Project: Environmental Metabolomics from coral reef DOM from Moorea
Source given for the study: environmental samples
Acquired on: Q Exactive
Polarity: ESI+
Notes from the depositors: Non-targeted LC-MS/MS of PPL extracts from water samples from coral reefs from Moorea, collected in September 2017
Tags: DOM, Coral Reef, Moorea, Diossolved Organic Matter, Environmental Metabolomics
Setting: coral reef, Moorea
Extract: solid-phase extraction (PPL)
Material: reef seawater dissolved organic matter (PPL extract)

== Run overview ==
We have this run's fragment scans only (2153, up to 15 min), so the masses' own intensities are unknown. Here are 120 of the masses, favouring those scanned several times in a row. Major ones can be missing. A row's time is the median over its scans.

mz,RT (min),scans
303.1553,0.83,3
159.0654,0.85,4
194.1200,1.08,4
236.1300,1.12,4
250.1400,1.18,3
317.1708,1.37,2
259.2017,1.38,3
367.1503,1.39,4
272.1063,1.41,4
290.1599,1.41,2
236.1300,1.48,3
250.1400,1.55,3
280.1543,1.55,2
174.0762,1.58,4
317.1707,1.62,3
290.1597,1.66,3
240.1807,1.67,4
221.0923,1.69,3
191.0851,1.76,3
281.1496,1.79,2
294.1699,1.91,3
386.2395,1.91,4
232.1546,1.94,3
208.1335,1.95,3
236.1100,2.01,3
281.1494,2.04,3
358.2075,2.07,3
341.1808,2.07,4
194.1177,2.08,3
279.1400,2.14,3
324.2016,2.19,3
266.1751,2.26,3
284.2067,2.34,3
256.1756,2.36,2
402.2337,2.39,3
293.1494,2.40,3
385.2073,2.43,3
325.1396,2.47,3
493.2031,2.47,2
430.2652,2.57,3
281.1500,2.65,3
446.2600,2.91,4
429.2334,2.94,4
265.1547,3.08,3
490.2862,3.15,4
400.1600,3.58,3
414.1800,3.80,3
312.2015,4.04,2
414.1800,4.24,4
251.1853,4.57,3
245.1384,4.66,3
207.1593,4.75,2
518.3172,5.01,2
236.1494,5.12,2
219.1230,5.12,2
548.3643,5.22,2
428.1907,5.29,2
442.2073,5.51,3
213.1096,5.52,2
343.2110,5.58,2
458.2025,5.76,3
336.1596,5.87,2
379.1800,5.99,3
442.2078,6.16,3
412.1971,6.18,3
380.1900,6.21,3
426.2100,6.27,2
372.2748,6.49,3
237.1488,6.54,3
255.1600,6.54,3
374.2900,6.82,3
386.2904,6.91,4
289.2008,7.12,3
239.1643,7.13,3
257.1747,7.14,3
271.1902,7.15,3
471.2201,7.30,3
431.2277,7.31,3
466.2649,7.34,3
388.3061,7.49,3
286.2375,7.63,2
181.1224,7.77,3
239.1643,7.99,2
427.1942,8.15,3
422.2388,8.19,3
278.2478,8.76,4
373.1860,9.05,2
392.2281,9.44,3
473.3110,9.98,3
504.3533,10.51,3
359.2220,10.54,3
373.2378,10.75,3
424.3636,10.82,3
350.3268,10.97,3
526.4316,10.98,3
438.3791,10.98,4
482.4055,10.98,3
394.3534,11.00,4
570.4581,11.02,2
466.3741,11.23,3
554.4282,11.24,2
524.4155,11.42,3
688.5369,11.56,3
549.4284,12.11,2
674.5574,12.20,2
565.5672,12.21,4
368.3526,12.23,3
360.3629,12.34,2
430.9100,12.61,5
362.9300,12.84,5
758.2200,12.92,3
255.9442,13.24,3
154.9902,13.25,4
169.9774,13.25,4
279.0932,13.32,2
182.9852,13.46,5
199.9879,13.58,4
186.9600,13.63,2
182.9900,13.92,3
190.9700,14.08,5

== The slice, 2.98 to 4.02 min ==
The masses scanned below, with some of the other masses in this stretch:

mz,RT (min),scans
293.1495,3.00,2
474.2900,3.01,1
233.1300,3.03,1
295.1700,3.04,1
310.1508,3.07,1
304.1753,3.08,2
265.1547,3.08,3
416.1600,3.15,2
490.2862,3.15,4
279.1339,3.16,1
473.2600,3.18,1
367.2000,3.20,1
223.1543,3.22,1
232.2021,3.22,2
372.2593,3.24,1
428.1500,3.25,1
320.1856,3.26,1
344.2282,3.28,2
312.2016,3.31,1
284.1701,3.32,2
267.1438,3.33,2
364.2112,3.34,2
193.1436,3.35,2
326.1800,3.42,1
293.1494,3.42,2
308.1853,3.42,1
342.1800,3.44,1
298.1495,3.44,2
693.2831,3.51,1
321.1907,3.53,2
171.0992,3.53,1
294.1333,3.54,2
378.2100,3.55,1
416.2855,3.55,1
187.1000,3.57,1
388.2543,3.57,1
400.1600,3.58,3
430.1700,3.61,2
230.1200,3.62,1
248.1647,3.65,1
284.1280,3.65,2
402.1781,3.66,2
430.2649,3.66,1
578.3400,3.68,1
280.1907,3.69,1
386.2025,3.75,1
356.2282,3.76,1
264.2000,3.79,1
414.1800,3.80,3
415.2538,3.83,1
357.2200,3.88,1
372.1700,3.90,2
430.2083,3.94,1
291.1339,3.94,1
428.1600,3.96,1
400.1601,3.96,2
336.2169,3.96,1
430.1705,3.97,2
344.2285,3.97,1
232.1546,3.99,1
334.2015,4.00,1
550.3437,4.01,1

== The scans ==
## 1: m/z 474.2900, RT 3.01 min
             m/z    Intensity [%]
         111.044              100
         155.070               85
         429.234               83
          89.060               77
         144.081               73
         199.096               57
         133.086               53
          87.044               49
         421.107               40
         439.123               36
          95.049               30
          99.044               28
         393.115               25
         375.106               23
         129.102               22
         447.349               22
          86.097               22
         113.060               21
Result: Low-mass fragments fit 155.070 C8H11O3+, 144.081 C10H10N+, 133.086 C6H13O3+, 129.102 C6H13N2O+, 113.060 C6H9O2+, 111.044 C6H7O2+, 99.044 C5H7O2+, 95.049 C6H7O+, 89.060 C4H9O2+, 87.044 C4H7O2+, 86.097 C5H12N+.

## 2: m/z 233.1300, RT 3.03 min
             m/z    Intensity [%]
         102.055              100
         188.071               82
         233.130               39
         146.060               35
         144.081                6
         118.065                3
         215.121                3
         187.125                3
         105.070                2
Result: Low-mass fragments fit 144.081 C10H10N+, 102.055 C4H8NO2+.

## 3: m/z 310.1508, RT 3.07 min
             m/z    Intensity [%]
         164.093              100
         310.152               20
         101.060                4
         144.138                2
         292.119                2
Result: Ion formula C13H20N5O4+; adduct and structure open.
Peak formulas, by exact mass: 101.060 C5H9O2+ | 164.093 C7H10N5+ (C6H10O4 lost) | 310.152 C13H20N5O4+ precursor

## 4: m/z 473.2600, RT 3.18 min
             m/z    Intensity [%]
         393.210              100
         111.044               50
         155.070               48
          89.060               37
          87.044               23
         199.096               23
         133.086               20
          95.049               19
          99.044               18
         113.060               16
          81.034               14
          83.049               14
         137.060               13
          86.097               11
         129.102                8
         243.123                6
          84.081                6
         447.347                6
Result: Low-mass fragments fit 155.070 C8H11O3+, 137.060 C8H9O2+, 133.086 C6H13O3+, 129.102 C6H13N2O+, 113.060 C6H9O2+, 111.044 C6H7O2+, 99.044 C5H7O2+, 95.049 C6H7O+, 89.060 C4H9O2+, 87.044 C4H7O2+, 86.097 C5H12N+, 84.081 C5H10N+, 83.049 C5H7O+, 81.034 C5H5O+.

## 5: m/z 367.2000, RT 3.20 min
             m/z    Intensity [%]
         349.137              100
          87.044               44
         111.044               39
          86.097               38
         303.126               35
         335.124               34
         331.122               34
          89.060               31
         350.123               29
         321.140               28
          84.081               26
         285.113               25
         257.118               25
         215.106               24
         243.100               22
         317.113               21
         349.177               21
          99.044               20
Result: Low-mass fragments fit 111.044 C6H7O2+, 99.044 C5H7O2+, 89.060 C4H9O2+, 87.044 C4H7O2+, 86.097 C5H12N+, 84.081 C5H10N+.

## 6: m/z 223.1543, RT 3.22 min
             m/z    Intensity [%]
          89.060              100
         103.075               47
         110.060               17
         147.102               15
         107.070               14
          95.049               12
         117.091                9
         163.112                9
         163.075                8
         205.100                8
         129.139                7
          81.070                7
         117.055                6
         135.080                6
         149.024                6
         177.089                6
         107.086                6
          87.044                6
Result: Low-mass fragments fit 147.102 C7H15O3+, 129.139 C7H17N2+, 117.091 C6H13O2+, 110.060 C6H8NO+, 107.070 C4H11O3+, 103.075 C5H11O2+, 89.060 C4H9O2+. Ranked ion formulas (unconfirmed): C10H23O5+ 0.32.

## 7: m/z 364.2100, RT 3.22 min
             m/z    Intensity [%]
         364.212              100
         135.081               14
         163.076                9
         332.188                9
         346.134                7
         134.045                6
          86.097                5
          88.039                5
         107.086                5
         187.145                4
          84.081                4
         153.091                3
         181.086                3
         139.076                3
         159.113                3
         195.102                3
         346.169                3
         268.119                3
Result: Low-mass fragments fit 159.113 C7H15N2O2+, 139.076 C8H11O2+, 135.081 C9H11O+, 107.086 C8H11+, 88.039 C3H6NO2+, 86.097 C5H12N+, 84.081 C5H10N+.

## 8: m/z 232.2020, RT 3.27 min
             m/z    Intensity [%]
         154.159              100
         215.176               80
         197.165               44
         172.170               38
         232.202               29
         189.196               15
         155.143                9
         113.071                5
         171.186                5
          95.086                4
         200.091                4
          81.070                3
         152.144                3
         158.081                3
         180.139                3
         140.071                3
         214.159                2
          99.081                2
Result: C11H26N3O2+; most likely C11H25N3O2 as [M+H]+. No structure assigned.
Peak formulas, by exact mass: 113.071 C5H9N2O+ | 154.159 C10H20N+ (CH6N2O2 lost) | 155.143 C10H19O+ (CH7N3O lost) | 171.186 C10H23N2+ (CH3NO2 lost) | 172.170 C10H22NO+ (CH4N2O lost) | 189.196 C10H25N2O+ (HNCO lost) | 197.165 C11H21N2O+ (H2O + NH3 lost) | 215.176 C11H23N2O2+ (NH3 lost) | 232.202 C11H26N3O2+ precursor

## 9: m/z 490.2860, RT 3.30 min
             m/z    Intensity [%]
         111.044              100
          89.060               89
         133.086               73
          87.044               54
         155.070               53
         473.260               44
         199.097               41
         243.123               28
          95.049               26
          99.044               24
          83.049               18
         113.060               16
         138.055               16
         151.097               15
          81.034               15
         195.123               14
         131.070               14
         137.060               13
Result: C20H44NO12+; most likely C20H40O12 as [M+NH4]+. No structure assigned. Class: Organooxygen compounds.
Peak formulas, by exact mass: 81.034 C5H5O+ | 83.049 C5H7O+ | 87.044 C4H7O2+ | 89.060 C4H9O2+ | 95.049 C6H7O+ | 99.044 C5H7O2+ | 111.044 C6H7O2+ | 113.060 C6H9O2+ | 131.070 C6H11O3+ | 133.086 C6H13O3+ | 137.060 C8H9O2+ | 151.097 C6H15O4+ | 155.070 C8H11O3+ | 195.123 C8H19O5+ | 199.097 C10H15O4+ | 243.123 C12H19O5+ | 473.260 C20H41O12+ (NH3 lost)

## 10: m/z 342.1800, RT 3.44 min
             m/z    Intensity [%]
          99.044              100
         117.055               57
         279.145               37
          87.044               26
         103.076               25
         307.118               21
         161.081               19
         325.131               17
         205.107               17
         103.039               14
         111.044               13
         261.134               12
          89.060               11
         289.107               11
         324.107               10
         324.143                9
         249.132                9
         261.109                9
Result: Low-mass fragments fit 161.081 C7H13O4+, 117.055 C5H9O3+, 111.044 C6H7O2+, 103.076 C5H11O2+, 103.039 C4H7O3+, 99.044 C5H7O2+, 89.060 C4H9O2+, 87.044 C4H7O2+.

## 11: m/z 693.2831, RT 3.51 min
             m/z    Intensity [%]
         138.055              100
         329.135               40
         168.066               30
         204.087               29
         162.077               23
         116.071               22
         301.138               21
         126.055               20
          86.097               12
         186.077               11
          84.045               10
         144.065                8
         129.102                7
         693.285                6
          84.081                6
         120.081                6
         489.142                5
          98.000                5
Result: Ion formula C28H45N4O16+; adduct and structure open. Class: Carboxylic acids and derivatives.
Peak formulas, by exact mass: 84.045 C4H6NO+ | 84.081 C5H10N+ | 86.097 C5H12N+ | 116.071 C5H10NO2+ | 120.081 C8H10N+ | 126.055 C6H8NO2+ | 129.102 C6H13N2O+ | 138.055 C7H8NO2+ | 144.065 C6H10NO3+ | 162.077 C6H12NO4+ | 168.066 C8H10NO3+ | 186.077 C8H12NO4+ | 204.087 C8H14NO5+ | 329.135 C14H21N2O7+ | 693.285 C28H45N4O16+ precursor

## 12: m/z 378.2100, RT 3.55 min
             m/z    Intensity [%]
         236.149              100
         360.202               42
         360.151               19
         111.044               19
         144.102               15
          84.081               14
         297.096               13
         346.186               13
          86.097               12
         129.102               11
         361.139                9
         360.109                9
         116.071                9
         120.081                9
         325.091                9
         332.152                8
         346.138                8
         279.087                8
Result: Low-mass fragments fit 144.102 C7H14NO2+, 129.102 C6H13N2O+, 120.081 C8H10N+, 116.071 C5H10NO2+, 111.044 C6H7O2+, 86.097 C5H12N+, 84.081 C5H10N+.

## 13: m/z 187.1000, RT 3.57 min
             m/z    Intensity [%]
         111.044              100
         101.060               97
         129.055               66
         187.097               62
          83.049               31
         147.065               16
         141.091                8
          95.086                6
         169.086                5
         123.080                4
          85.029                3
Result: Low-mass fragments fit 95.086 C7H11+.

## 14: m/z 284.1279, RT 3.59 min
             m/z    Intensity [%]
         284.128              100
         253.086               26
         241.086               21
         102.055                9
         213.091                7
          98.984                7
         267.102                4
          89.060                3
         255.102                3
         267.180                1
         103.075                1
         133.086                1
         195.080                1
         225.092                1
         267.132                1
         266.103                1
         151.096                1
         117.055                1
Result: Ion formula C17H18NO3+; adduct and structure open.
Peak formulas, by exact mass: 102.055 C4H8NO2+ (C13H10O lost) | 213.091 C14H13O2+ (C3H5NO lost) | 241.086 C15H13O3+ (C2H5N lost) | 253.086 C16H13O3+ (CH5N lost) | 255.102 C16H15O3+ (CH3N lost) | 267.102 C17H15O3+ (NH3 lost) | 284.128 C17H18NO3+ precursor

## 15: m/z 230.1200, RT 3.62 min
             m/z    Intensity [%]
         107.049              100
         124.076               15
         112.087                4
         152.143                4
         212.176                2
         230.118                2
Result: Low-mass fragments fit 124.076 C7H10NO+.

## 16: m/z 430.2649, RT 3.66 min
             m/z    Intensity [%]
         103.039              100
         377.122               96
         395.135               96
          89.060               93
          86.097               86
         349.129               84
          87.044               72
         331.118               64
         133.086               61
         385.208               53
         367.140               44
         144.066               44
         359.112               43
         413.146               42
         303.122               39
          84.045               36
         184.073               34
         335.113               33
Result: Neutral losses: C2H7N to 385.208. Low-mass fragments fit 144.066 C6H10NO3+, 133.086 C6H13O3+, 103.039 C4H7O3+, 89.060 C4H9O2+, 87.044 C4H7O2+, 86.097 C5H12N+, 84.045 C4H6NO+.

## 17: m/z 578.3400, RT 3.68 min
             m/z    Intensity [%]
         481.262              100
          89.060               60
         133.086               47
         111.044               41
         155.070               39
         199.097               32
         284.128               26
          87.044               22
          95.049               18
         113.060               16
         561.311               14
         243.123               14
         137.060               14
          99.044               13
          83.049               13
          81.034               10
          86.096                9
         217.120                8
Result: Ion formula C24H52NO14+; adduct and structure open. Class: Organooxygen compounds.
Peak formulas, by exact mass: 81.034 C5H5O+ | 83.049 C5H7O+ | 87.044 C4H7O2+ | 89.060 C4H9O2+ | 95.049 C6H7O+ | 99.044 C5H7O2+ | 111.044 C6H7O2+ | 113.060 C6H9O2+ | 133.086 C6H13O3+ | 137.060 C8H9O2+ | 155.070 C8H11O3+ | 199.097 C10H15O4+ | 243.123 C12H19O5+ | 284.128 C17H18NO3+ | 561.311 C24H49O14+ (NH3 lost)

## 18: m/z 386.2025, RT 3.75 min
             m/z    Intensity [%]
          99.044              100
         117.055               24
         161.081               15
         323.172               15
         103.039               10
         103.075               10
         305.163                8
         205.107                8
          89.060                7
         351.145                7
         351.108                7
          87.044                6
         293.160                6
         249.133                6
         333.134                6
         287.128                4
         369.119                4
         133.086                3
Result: C15H32NO10+; most likely C15H28O10 as [M+NH4]+. No structure assigned. Class: Carboxylic acids and derivatives.
Peak formulas, by exact mass: 87.044 C4H7O2+ | 89.060 C4H9O2+ | 99.044 C5H7O2+ | 103.039 C4H7O3+ | 103.075 C5H11O2+ | 117.055 C5H9O3+ | 161.081 C7H13O4+ | 205.107 C9H17O5+ (C6H15NO5 lost) | 249.133 C11H21O6+ (C4H11NO4 lost) | 293.160 C13H25O7+ (C2H7NO3 lost)

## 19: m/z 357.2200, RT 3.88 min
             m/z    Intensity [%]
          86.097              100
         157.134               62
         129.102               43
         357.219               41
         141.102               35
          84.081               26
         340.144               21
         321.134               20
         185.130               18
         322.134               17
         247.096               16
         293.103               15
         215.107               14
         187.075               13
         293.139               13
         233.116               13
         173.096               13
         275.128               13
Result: Low-mass fragments fit 157.134 C8H17N2O+, 141.102 C7H13N2O+, 129.102 C6H13N2O+, 86.097 C5H12N+, 84.081 C5H10N+. Ranked ion formulas (unconfirmed): C18H33N2O3S+ 0.09.

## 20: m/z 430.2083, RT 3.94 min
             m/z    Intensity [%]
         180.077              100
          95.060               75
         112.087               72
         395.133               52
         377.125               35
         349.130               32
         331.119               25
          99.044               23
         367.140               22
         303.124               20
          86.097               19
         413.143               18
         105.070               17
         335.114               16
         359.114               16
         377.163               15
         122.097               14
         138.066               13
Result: Low-mass fragments fit 138.066 C6H8N3O+, 122.097 C8H12N+, 112.087 C5H10N3+, 105.070 C8H9+, 99.044 C5H7O2+, 95.060 C5H7N2+, 86.097 C5H12N+.

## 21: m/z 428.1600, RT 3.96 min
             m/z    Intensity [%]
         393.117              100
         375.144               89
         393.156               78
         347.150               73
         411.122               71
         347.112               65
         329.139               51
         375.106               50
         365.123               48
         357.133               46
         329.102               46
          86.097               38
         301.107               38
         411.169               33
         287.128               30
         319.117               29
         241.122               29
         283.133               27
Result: Likely metal adduct ion.

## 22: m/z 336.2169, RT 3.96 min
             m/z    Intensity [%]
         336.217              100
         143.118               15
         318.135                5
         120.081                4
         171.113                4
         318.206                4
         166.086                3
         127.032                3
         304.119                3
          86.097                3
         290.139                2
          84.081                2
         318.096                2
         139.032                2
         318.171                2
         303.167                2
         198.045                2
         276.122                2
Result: Ion formula C19H30NO4+; adduct and structure open. A better scan would help confirm this.

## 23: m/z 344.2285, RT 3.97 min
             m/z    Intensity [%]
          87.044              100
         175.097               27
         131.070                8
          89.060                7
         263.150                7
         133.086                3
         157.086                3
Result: Tentatively heptaethylene glycol, OCCOCCOCCOCCOCCOCCOCCO (C14H30O8, [M+NH4]+).
Peak formulas, by exact mass: 87.044 C4H7O2+ | 89.060 C4H9O2+ | 131.070 C6H11O3+ | 175.097 C8H15O4+ | 263.150 C12H23O6+
Structure candidates for C14H30O8 [M+NH4]+, most likely first: heptaethylene glycol, OCCOCCOCCOCCOCCOCCOCCO, p=0.69 | something else, p=0.31

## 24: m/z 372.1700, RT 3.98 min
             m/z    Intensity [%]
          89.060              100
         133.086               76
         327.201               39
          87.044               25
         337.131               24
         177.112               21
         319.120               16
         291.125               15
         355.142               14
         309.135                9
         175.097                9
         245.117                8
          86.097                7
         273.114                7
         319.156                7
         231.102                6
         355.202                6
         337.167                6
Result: Probably not a sample metabolite as such: calcium adduct ion, CaC16H30NO6+. A better scan would help confirm this.

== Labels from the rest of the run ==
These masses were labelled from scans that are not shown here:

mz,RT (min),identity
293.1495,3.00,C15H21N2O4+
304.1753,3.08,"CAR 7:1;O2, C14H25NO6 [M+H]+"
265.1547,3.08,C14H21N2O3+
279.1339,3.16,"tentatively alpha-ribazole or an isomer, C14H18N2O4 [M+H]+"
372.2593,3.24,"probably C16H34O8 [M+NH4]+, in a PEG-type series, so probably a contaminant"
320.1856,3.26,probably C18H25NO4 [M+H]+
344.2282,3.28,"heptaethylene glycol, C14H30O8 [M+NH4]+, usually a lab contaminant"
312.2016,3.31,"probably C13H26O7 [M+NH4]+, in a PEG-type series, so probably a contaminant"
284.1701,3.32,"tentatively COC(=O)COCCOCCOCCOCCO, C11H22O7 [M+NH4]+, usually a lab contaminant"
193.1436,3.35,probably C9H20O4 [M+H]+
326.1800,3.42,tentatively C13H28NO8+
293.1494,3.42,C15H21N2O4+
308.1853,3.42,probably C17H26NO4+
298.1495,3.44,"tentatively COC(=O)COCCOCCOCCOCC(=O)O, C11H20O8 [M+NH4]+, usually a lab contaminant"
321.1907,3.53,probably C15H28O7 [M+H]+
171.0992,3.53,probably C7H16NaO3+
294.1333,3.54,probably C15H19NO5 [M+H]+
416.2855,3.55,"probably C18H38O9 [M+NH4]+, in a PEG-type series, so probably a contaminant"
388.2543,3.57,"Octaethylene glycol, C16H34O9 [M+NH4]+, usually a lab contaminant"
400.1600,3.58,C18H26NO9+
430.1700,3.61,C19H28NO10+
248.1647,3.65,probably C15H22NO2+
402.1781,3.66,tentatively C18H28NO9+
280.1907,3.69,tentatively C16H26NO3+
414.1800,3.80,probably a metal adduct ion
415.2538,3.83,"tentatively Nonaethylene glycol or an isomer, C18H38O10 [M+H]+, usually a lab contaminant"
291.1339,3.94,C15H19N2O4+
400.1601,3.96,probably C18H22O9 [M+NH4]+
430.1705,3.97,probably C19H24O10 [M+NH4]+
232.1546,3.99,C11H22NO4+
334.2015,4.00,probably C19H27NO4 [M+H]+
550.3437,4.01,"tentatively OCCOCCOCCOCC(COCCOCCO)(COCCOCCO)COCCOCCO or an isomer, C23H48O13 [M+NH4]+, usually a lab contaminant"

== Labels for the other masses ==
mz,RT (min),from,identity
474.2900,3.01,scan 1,unassigned
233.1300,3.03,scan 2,unassigned
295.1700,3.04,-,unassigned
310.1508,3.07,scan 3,C13H20N5O4+
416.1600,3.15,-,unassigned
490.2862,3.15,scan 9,probably C20H40O12 [M+NH4]+
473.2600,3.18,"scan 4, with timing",probably [M+H]+ of the molecule that gives 490.2862 (C20H40O12)
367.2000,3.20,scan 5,unassigned
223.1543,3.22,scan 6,unassigned
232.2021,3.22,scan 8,probably C11H25N3O2 [M+H]+
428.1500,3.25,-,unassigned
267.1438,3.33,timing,"probably [M+H]+ of the molecule that gives 284.1701 (tentatively COC(=O)COCCOCCOCCOCCO), usually a lab contaminant"
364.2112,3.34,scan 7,unassigned
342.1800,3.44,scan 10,unassigned
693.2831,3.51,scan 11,C28H45N4O16+
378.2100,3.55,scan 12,unassigned
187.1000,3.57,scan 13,unassigned
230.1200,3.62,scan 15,unassigned
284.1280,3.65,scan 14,C17H18NO3+
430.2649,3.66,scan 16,unassigned
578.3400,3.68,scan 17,C24H52NO14+
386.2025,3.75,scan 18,probably C15H28O10 [M+NH4]+
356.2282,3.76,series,"probably a PEG-type polymer or detergent, one of a series 44.026 Da apart in neutral mass"
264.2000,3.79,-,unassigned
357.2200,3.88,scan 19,unassigned
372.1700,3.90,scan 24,probably a calcium adduct ion
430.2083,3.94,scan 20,unassigned
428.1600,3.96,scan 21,probably a metal adduct ion
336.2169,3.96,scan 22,probably C19H30NO4+
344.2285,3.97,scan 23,"tentatively heptaethylene glycol, C14H30O8 [M+NH4]+, usually a lab contaminant"

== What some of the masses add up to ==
- At 3.15 min, 2 masses probably come from one molecule, C20H40O12: 490.2862 [M+NH4]+ and 473.2600 [M+H]+.
- At 3.32 min, 2 masses probably come from one molecule, tentatively COC(=O)COCCOCCOCCOCCO (C11H22O7), usually a lab contaminant: 284.1701 [M+NH4]+ and 267.1438 [M+H]+.